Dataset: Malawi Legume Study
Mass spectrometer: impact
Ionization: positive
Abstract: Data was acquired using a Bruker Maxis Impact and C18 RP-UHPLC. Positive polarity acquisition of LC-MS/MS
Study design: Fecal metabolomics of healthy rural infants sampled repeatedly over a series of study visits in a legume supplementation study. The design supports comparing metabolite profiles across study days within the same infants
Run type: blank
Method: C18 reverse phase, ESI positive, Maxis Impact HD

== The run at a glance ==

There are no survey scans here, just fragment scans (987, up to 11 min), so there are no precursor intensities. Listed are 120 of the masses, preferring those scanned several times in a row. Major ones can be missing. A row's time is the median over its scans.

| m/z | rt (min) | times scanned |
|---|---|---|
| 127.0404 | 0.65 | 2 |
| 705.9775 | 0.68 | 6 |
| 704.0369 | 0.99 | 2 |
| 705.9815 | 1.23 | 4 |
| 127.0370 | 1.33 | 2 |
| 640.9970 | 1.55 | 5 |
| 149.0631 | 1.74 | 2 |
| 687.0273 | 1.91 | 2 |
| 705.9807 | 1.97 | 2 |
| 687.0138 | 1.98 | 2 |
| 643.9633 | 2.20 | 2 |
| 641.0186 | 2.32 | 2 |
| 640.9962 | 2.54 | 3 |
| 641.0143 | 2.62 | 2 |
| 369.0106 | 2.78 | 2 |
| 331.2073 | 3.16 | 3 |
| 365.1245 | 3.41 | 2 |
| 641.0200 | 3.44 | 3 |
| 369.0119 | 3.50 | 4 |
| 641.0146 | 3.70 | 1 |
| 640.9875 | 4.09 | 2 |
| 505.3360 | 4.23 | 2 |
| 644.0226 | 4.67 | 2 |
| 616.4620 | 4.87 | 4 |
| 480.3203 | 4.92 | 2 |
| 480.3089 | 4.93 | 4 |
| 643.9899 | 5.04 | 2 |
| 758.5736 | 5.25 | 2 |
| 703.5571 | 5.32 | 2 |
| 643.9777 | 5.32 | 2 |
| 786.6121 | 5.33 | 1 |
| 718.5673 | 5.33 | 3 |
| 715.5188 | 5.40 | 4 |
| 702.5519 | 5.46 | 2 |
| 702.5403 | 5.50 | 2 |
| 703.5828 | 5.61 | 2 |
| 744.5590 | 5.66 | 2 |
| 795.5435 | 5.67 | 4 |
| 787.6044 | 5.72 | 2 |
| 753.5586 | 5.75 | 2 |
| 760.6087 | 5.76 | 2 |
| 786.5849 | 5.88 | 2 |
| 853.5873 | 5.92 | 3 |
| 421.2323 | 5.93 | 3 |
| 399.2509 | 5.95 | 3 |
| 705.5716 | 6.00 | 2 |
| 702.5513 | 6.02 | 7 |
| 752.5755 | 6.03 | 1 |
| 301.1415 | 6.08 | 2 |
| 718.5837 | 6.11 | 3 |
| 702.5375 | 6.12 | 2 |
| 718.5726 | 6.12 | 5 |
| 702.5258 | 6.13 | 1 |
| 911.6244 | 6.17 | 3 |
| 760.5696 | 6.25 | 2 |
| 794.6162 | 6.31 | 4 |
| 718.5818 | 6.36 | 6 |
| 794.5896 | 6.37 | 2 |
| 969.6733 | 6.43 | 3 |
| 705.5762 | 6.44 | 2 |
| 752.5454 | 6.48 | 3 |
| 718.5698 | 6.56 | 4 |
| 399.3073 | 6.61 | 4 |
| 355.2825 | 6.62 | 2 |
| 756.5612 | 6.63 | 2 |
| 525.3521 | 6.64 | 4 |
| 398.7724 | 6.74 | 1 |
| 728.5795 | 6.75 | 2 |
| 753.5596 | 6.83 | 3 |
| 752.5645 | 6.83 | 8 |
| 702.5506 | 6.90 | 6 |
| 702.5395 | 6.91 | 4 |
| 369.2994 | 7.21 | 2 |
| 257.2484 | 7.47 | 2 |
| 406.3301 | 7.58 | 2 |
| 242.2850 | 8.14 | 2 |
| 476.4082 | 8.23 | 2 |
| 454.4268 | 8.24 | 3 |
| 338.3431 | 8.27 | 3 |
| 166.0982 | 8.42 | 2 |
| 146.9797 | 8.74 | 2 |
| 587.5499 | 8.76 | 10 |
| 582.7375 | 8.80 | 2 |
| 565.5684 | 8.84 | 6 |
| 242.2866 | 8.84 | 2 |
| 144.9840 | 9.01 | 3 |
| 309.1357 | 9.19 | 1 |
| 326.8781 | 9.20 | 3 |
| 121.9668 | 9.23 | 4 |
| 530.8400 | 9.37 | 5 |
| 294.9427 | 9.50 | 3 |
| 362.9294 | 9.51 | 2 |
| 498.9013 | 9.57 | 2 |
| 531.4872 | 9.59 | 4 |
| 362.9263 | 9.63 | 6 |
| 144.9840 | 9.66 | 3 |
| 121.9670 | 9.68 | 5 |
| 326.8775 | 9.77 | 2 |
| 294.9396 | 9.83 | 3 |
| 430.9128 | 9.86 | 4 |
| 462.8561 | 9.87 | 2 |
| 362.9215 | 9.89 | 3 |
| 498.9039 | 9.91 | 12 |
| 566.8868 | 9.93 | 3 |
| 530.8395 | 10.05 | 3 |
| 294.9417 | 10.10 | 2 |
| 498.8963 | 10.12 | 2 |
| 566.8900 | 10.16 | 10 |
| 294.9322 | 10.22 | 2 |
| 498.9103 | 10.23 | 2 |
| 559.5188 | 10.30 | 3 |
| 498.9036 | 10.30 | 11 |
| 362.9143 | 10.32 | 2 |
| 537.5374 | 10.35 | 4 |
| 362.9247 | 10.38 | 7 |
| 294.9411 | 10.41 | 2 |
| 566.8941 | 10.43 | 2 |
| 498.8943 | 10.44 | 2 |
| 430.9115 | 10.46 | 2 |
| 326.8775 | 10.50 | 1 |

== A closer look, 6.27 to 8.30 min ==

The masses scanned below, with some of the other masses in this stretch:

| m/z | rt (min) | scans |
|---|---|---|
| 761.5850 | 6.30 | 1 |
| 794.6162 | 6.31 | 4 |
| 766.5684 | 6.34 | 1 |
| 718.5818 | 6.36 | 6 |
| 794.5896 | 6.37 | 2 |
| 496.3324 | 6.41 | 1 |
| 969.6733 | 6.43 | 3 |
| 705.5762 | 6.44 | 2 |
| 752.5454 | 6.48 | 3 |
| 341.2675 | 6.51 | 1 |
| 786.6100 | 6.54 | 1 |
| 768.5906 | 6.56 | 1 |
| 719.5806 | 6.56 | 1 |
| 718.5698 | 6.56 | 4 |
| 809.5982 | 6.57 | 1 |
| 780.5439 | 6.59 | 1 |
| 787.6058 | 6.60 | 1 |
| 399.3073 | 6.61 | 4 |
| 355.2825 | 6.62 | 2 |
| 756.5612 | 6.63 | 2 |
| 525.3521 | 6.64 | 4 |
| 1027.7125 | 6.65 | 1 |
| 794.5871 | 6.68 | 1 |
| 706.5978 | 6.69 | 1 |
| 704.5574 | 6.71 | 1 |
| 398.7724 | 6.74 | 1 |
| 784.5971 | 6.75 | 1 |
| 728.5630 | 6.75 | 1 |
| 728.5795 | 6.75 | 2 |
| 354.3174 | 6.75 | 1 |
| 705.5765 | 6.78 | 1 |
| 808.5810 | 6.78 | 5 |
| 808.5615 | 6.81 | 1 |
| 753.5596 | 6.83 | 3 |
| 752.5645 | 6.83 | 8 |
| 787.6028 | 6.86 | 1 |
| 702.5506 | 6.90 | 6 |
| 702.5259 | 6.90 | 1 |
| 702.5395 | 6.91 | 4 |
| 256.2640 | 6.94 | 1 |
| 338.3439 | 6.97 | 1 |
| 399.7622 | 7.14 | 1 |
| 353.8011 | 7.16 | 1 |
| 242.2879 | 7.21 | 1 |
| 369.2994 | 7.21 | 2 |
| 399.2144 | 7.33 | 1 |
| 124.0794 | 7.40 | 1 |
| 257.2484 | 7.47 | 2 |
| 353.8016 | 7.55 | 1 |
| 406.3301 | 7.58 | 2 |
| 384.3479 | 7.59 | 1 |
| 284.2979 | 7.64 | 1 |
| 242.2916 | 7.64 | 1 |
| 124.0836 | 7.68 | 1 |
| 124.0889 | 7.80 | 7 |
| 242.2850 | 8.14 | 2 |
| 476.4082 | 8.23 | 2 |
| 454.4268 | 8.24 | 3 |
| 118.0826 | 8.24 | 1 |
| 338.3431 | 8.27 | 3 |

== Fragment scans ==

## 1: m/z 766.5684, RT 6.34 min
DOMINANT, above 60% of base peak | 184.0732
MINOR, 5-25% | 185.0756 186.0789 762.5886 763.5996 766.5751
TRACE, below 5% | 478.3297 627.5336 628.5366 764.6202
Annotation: Composition C44H81NO7P+; not identified further. (p = 1.00). Class: Glycerophospholipids.
Assigned peaks:
  184.0732: C5H15NO4P+
  478.3297: C24H49NO6P+
  766.5751: C44H81NO7P+ precursor

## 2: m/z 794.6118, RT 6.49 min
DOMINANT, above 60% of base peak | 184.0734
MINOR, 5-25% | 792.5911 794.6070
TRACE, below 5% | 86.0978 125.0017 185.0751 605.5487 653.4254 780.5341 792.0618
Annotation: Ion formula probably C46H85NO7P+. (p = 0.63). Class: Glycerophospholipids.
Assigned peaks:
  184.0734: C5H15NO4P+
  605.5487: C39H73O4+
  794.6070: C46H85NO7P+ precursor

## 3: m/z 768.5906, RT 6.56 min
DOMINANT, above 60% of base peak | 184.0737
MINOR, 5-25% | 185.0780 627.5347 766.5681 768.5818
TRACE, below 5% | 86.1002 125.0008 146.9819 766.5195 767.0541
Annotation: Likely formula C44H82NO7P ([M+H]+, ion C44H83NO7P+). (p = 0.80).
Assigned peaks:
  125.0008: C2H6O4P+
  184.0737: C5H15NO4P+
  627.5347: C41H71O4+
  768.5818: C44H83NO7P+ precursor

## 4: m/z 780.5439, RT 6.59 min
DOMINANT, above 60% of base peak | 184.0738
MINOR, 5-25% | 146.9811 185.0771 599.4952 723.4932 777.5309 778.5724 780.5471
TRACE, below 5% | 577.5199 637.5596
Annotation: Ion formula probably C42H80NNaO8P+. (p = 0.62).
Assigned peaks:
  146.9811: C2H5NaO4P+
  723.4932: C39H73NaO8P+ (loss of C3H7N)
  780.5471: C42H80NNaO8P+ precursor

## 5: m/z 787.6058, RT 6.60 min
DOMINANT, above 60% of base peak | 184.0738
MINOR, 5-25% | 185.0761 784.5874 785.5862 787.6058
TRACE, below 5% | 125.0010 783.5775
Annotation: Composition C44H85NO8P+; not identified further. (p = 0.94) Class: Glycerophospholipids. The selected precursor is its M+1 isotope peak.

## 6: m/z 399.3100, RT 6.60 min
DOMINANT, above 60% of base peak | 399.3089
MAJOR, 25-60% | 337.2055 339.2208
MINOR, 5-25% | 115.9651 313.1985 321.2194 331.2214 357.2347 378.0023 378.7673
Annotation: Ion formula probably C21H44NaO5+. This ion alone may not settle the call. Some main peaks are unassigned, so the spectrum may be mixed.

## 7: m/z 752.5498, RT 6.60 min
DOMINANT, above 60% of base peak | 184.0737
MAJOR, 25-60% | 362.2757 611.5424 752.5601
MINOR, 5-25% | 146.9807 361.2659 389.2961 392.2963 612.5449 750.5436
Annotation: No formula scored well. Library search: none.

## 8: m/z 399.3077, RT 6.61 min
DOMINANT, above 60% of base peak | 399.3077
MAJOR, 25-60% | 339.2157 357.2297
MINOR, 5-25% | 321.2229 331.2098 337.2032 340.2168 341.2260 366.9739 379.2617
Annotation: Composition C21H44NaO5+; not identified further. This ion alone may not settle the call. Some main peaks are unassigned, so the spectrum may be mixed.

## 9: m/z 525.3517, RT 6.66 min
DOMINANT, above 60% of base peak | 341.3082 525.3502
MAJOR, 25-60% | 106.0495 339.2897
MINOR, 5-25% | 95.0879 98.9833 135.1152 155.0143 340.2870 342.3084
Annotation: No formula scored well. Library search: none.

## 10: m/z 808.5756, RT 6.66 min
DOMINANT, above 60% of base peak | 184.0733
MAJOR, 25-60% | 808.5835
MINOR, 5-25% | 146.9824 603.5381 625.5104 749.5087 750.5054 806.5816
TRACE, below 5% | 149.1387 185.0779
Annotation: Likely formula C42H82NO11P ([M+H]+, ion C42H83NO11P+). This scan alone may not settle the call. (p = 0.72).
Assigned peaks:
  184.0733: C5H15NO4P+
  603.5381: C39H71O4+
Ranked candidates for C42H82NO11P [M+H]+:
  0.28 CCCCCCCCCCCCCCCC(=O)OCC(COP(=O)([O-])OCC[N+](C)(C)C)OC(=O)CCCCCCCC1OOC(CCCCCCCC)O1
  0.72 other

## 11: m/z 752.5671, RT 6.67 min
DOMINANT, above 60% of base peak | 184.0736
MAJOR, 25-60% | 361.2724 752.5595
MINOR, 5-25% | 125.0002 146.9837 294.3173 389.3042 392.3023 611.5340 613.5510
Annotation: No formula scored well. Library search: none.

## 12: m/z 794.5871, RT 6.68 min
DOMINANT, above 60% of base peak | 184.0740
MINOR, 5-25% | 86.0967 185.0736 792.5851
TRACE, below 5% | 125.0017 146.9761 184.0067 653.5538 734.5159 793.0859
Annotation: Likely formula C42H84NO10P ([M+H]+, ion C42H85NO10P+). (p = 0.74).
Assigned peaks:
  86.0967: C5H12N+
  184.0740: C5H15NO4P+

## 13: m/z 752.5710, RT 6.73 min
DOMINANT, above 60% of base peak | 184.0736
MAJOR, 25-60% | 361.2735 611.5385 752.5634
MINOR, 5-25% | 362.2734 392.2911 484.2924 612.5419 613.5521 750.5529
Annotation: Ion formula probably C42H79N3O6P+. (p = 0.64).
Assigned peaks:
  184.0736: C5H15NO4P+
  361.2735: C23H37O3+
  484.2924: C24H43N3O5P+
  752.5634: C42H79N3O6P+ precursor

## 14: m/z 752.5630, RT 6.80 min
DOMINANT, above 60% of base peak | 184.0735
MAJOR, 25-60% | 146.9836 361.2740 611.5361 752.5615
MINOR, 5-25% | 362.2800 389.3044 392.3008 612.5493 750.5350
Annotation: Ion formula probably C43H79NO7P+. (p = 0.74). Class: Glycerophospholipids.
Assigned peaks:
  146.9836: C4H4O4P+
  184.0735: C5H15NO4P+
  361.2740: C23H37O3+
  362.2800: C19H41NO3P+
  389.3044: C25H41O3+
  611.5361: C41H71O3+
  612.5493: C37H75NO3P+
  752.5615: C43H79NO7P+ precursor

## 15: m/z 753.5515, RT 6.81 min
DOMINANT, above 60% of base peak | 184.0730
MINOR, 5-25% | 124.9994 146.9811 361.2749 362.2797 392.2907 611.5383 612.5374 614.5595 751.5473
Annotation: Ion formula probably C42H78N2O7P+. (p = 0.57).
Assigned peaks:
  184.0730: C5H15NO4P+
  392.2907: C20H43NO4P+
  612.5374: C40H70NO3+

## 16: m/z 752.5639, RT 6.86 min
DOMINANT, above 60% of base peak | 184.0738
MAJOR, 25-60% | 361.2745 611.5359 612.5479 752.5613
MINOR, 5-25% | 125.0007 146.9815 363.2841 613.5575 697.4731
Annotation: Ion formula probably C43H79NO7P+. This scan alone may not settle the call. (p = 0.86).
Assigned peaks:
  125.0007: C2H6O4P+
  184.0738: C5H15NO4P+
  361.2745: C23H37O3+
  612.5479: C37H75NO3P+
  613.5575: C41H73O3+
  752.5613: C43H79NO7P+ precursor

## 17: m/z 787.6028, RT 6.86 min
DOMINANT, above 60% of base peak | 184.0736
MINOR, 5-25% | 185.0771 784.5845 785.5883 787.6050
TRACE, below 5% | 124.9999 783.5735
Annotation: Composition C44H85NO8P+; not identified further. The selected precursor is its M+1 isotope peak. (p = 0.92)

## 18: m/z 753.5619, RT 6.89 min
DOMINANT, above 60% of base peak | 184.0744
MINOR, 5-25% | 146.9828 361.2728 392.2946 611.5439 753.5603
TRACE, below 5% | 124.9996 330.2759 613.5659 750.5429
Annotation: Ion formula probably C43H79NO7P+. (p = 0.85) Class: Glycerophospholipids. The selected precursor is its M+1 isotope peak.

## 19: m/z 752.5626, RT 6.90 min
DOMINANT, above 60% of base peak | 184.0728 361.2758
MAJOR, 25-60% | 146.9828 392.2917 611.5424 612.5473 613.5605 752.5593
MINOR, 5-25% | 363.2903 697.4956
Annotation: Ion formula probably C43H79NO7P+. (p = 0.57). Class: Glycerophospholipids.
Assigned peaks:
  184.0728: C5H15NO4P+
  361.2758: C23H37O3+
  363.2903: C23H39O3+
  392.2917: C20H43NO4P+
  611.5424: C41H71O3+
  612.5473: C37H75NO3P+
  613.5605: C41H73O3+
  752.5593: C43H79NO7P+ precursor

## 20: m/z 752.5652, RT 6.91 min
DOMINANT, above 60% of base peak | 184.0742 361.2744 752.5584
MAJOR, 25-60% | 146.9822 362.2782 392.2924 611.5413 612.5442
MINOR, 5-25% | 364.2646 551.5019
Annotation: Ion formula probably C43H79NO7P+. This scan alone may not settle the call. (p = 0.74).
Assigned peaks:
  184.0742: C5H15NO4P+
  361.2744: C23H37O3+
  364.2646: C25H34NO+
  551.5019: C35H67O4+
  611.5413: C41H71O3+
  612.5442: C37H75NO3P+
  752.5584: C43H79NO7P+ precursor

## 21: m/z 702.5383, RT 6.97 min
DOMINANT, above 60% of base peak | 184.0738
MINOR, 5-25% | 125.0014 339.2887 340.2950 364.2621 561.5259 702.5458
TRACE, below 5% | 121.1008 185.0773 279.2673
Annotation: Ion formula probably C39H77NO7P+. (p = 0.90). Class: Glycerophospholipids. This scan alone may not settle the call.
Assigned peaks:
  184.0738: C5H15NO4P+
  339.2887: C21H39O3+
  561.5259: C37H69O3+
  702.5458: C39H77NO7P+ precursor

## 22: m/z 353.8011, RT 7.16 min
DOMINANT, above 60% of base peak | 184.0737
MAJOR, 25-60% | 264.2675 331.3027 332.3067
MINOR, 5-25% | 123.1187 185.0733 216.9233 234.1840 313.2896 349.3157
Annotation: No formula scored well. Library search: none.

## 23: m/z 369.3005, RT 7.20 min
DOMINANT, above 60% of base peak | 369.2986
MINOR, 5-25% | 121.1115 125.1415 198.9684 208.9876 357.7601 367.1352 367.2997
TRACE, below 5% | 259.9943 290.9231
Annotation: Ion formula probably C22H41O4+. This scan alone may not settle the call.

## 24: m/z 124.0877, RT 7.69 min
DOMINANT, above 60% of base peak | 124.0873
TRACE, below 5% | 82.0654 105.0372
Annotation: Ion formula probably C6H10N3+. This scan alone may not settle the call.

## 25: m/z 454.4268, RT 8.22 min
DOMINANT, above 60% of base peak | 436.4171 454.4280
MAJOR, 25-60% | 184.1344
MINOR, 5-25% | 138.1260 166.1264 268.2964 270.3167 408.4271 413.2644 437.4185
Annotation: Composition C28H56NO3+; not identified further. This scan alone may not settle the call. (p = 0.96).
Assigned peaks:
  184.1344: C10H18NO2+
  270.3167: C18H40N+
  436.4171: C28H54NO2+ (loss of H2O)
  454.4280: C28H56NO3+ precursor

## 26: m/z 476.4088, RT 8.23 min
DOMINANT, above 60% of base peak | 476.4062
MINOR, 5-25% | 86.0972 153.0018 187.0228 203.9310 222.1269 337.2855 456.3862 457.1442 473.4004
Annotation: Ion formula probably C28H55NNaO3+. This ion alone may not settle the call.

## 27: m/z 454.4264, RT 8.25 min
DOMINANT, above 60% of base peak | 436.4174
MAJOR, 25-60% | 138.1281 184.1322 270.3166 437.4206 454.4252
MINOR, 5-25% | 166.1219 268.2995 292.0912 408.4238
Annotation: Tentatively 10-(octadecylamino)-10-oxodecanoic acid, CCCCCCCCCCCCCCCCCCNC(=O)CCCCCCCCC(=O)O or a related isomer (C28H55NO3, [M+H]+). (p = 0.64). Class: Fatty Acyls.
Assigned peaks:
  138.1281: C9H16N+
  166.1219: C10H16NO+
  184.1322: C10H18NO2+
  268.2995: C18H38N+
  270.3166: C18H40N+
  436.4174: C28H54NO2+ (loss of H2O)
  454.4252: C28H56NO3+ precursor

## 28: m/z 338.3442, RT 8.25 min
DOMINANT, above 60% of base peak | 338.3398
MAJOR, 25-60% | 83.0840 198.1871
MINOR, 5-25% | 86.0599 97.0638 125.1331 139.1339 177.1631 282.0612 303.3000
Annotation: Composition C22H44NO+; not identified further. This scan alone may not settle the call.

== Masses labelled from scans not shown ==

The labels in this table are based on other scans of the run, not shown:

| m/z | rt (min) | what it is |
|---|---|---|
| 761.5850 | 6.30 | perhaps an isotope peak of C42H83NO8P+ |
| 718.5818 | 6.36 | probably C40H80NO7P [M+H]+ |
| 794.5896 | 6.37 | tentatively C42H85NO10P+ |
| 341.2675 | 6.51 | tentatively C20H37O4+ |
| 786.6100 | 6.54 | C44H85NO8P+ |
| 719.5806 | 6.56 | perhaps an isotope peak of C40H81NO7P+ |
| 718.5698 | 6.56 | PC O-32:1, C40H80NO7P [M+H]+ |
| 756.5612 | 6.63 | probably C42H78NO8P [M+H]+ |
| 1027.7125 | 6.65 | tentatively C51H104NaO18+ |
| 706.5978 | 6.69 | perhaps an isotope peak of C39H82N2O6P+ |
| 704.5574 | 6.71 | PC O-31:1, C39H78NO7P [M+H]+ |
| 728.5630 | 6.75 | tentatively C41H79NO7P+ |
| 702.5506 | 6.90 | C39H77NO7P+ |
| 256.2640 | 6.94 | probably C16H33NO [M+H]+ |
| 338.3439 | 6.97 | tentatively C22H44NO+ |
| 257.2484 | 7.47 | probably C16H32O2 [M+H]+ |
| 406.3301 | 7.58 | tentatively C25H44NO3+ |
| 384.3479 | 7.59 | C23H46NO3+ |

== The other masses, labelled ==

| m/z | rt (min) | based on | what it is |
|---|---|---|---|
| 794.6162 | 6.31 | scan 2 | tentatively C46H85NO7P+ |
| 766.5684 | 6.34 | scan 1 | C44H81NO7P+ |
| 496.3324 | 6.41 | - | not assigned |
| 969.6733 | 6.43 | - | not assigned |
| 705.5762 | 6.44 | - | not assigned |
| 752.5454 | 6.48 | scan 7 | not assigned |
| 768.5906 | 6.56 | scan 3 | probably C44H82NO7P [M+H]+ |
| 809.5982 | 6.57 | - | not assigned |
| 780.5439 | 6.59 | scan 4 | tentatively C42H80NNaO8P+ |
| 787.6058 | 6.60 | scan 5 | perhaps an isotope peak of C44H85NO8P+ |
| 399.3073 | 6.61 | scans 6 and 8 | tentatively C21H44NaO5+ (the spectrum may be mixed) |
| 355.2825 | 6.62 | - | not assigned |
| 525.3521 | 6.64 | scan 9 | not assigned |
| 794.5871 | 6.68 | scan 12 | probably C42H84NO10P [M+H]+ |
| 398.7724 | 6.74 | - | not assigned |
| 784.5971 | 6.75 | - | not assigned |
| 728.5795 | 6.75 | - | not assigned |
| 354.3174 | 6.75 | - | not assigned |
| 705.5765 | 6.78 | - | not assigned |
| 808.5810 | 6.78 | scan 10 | probably C42H82NO11P [M+H]+ |
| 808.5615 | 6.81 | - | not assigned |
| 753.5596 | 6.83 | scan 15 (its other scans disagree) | tentatively C42H78N2O7P+ |
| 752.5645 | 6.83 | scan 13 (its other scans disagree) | tentatively C42H79N3O6P+ |
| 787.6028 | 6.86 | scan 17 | perhaps an isotope peak of C44H85NO8P+ |
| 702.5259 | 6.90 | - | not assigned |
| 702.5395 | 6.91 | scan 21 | tentatively C39H77NO7P+ |
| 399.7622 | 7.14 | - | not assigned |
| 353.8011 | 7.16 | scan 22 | not assigned |
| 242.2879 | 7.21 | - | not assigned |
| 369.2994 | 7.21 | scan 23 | tentatively C22H41O4+ |
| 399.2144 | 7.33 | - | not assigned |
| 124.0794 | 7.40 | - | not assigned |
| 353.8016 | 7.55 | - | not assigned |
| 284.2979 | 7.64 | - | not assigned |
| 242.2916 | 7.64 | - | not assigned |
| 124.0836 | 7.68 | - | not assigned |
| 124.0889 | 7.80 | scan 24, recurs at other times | tentatively C6H10N3+ (perhaps background, or a peak's tail) |
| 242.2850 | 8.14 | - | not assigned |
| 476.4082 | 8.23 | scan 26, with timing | probably [M+Na]+ of the molecule that gives 454.4268 (tentatively 10-(octadecylamino)-10-oxodecanoic acid or an isomer), usually a lab contaminant |
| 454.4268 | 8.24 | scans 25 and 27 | tentatively 10-(octadecylamino)-10-oxodecanoic acid or an isomer, C28H55NO3 [M+H]+, usually a lab contaminant |
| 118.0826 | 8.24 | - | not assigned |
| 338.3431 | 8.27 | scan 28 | probably C22H44NO+ |

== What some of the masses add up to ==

- At 8.24 min, 2 masses probably come from one molecule, tentatively 10-(octadecylamino)-10-oxodecanoic acid or an isomer (C28H55NO3), usually a lab contaminant: 454.4268 [M+H]+ and 476.4082 [M+Na]+.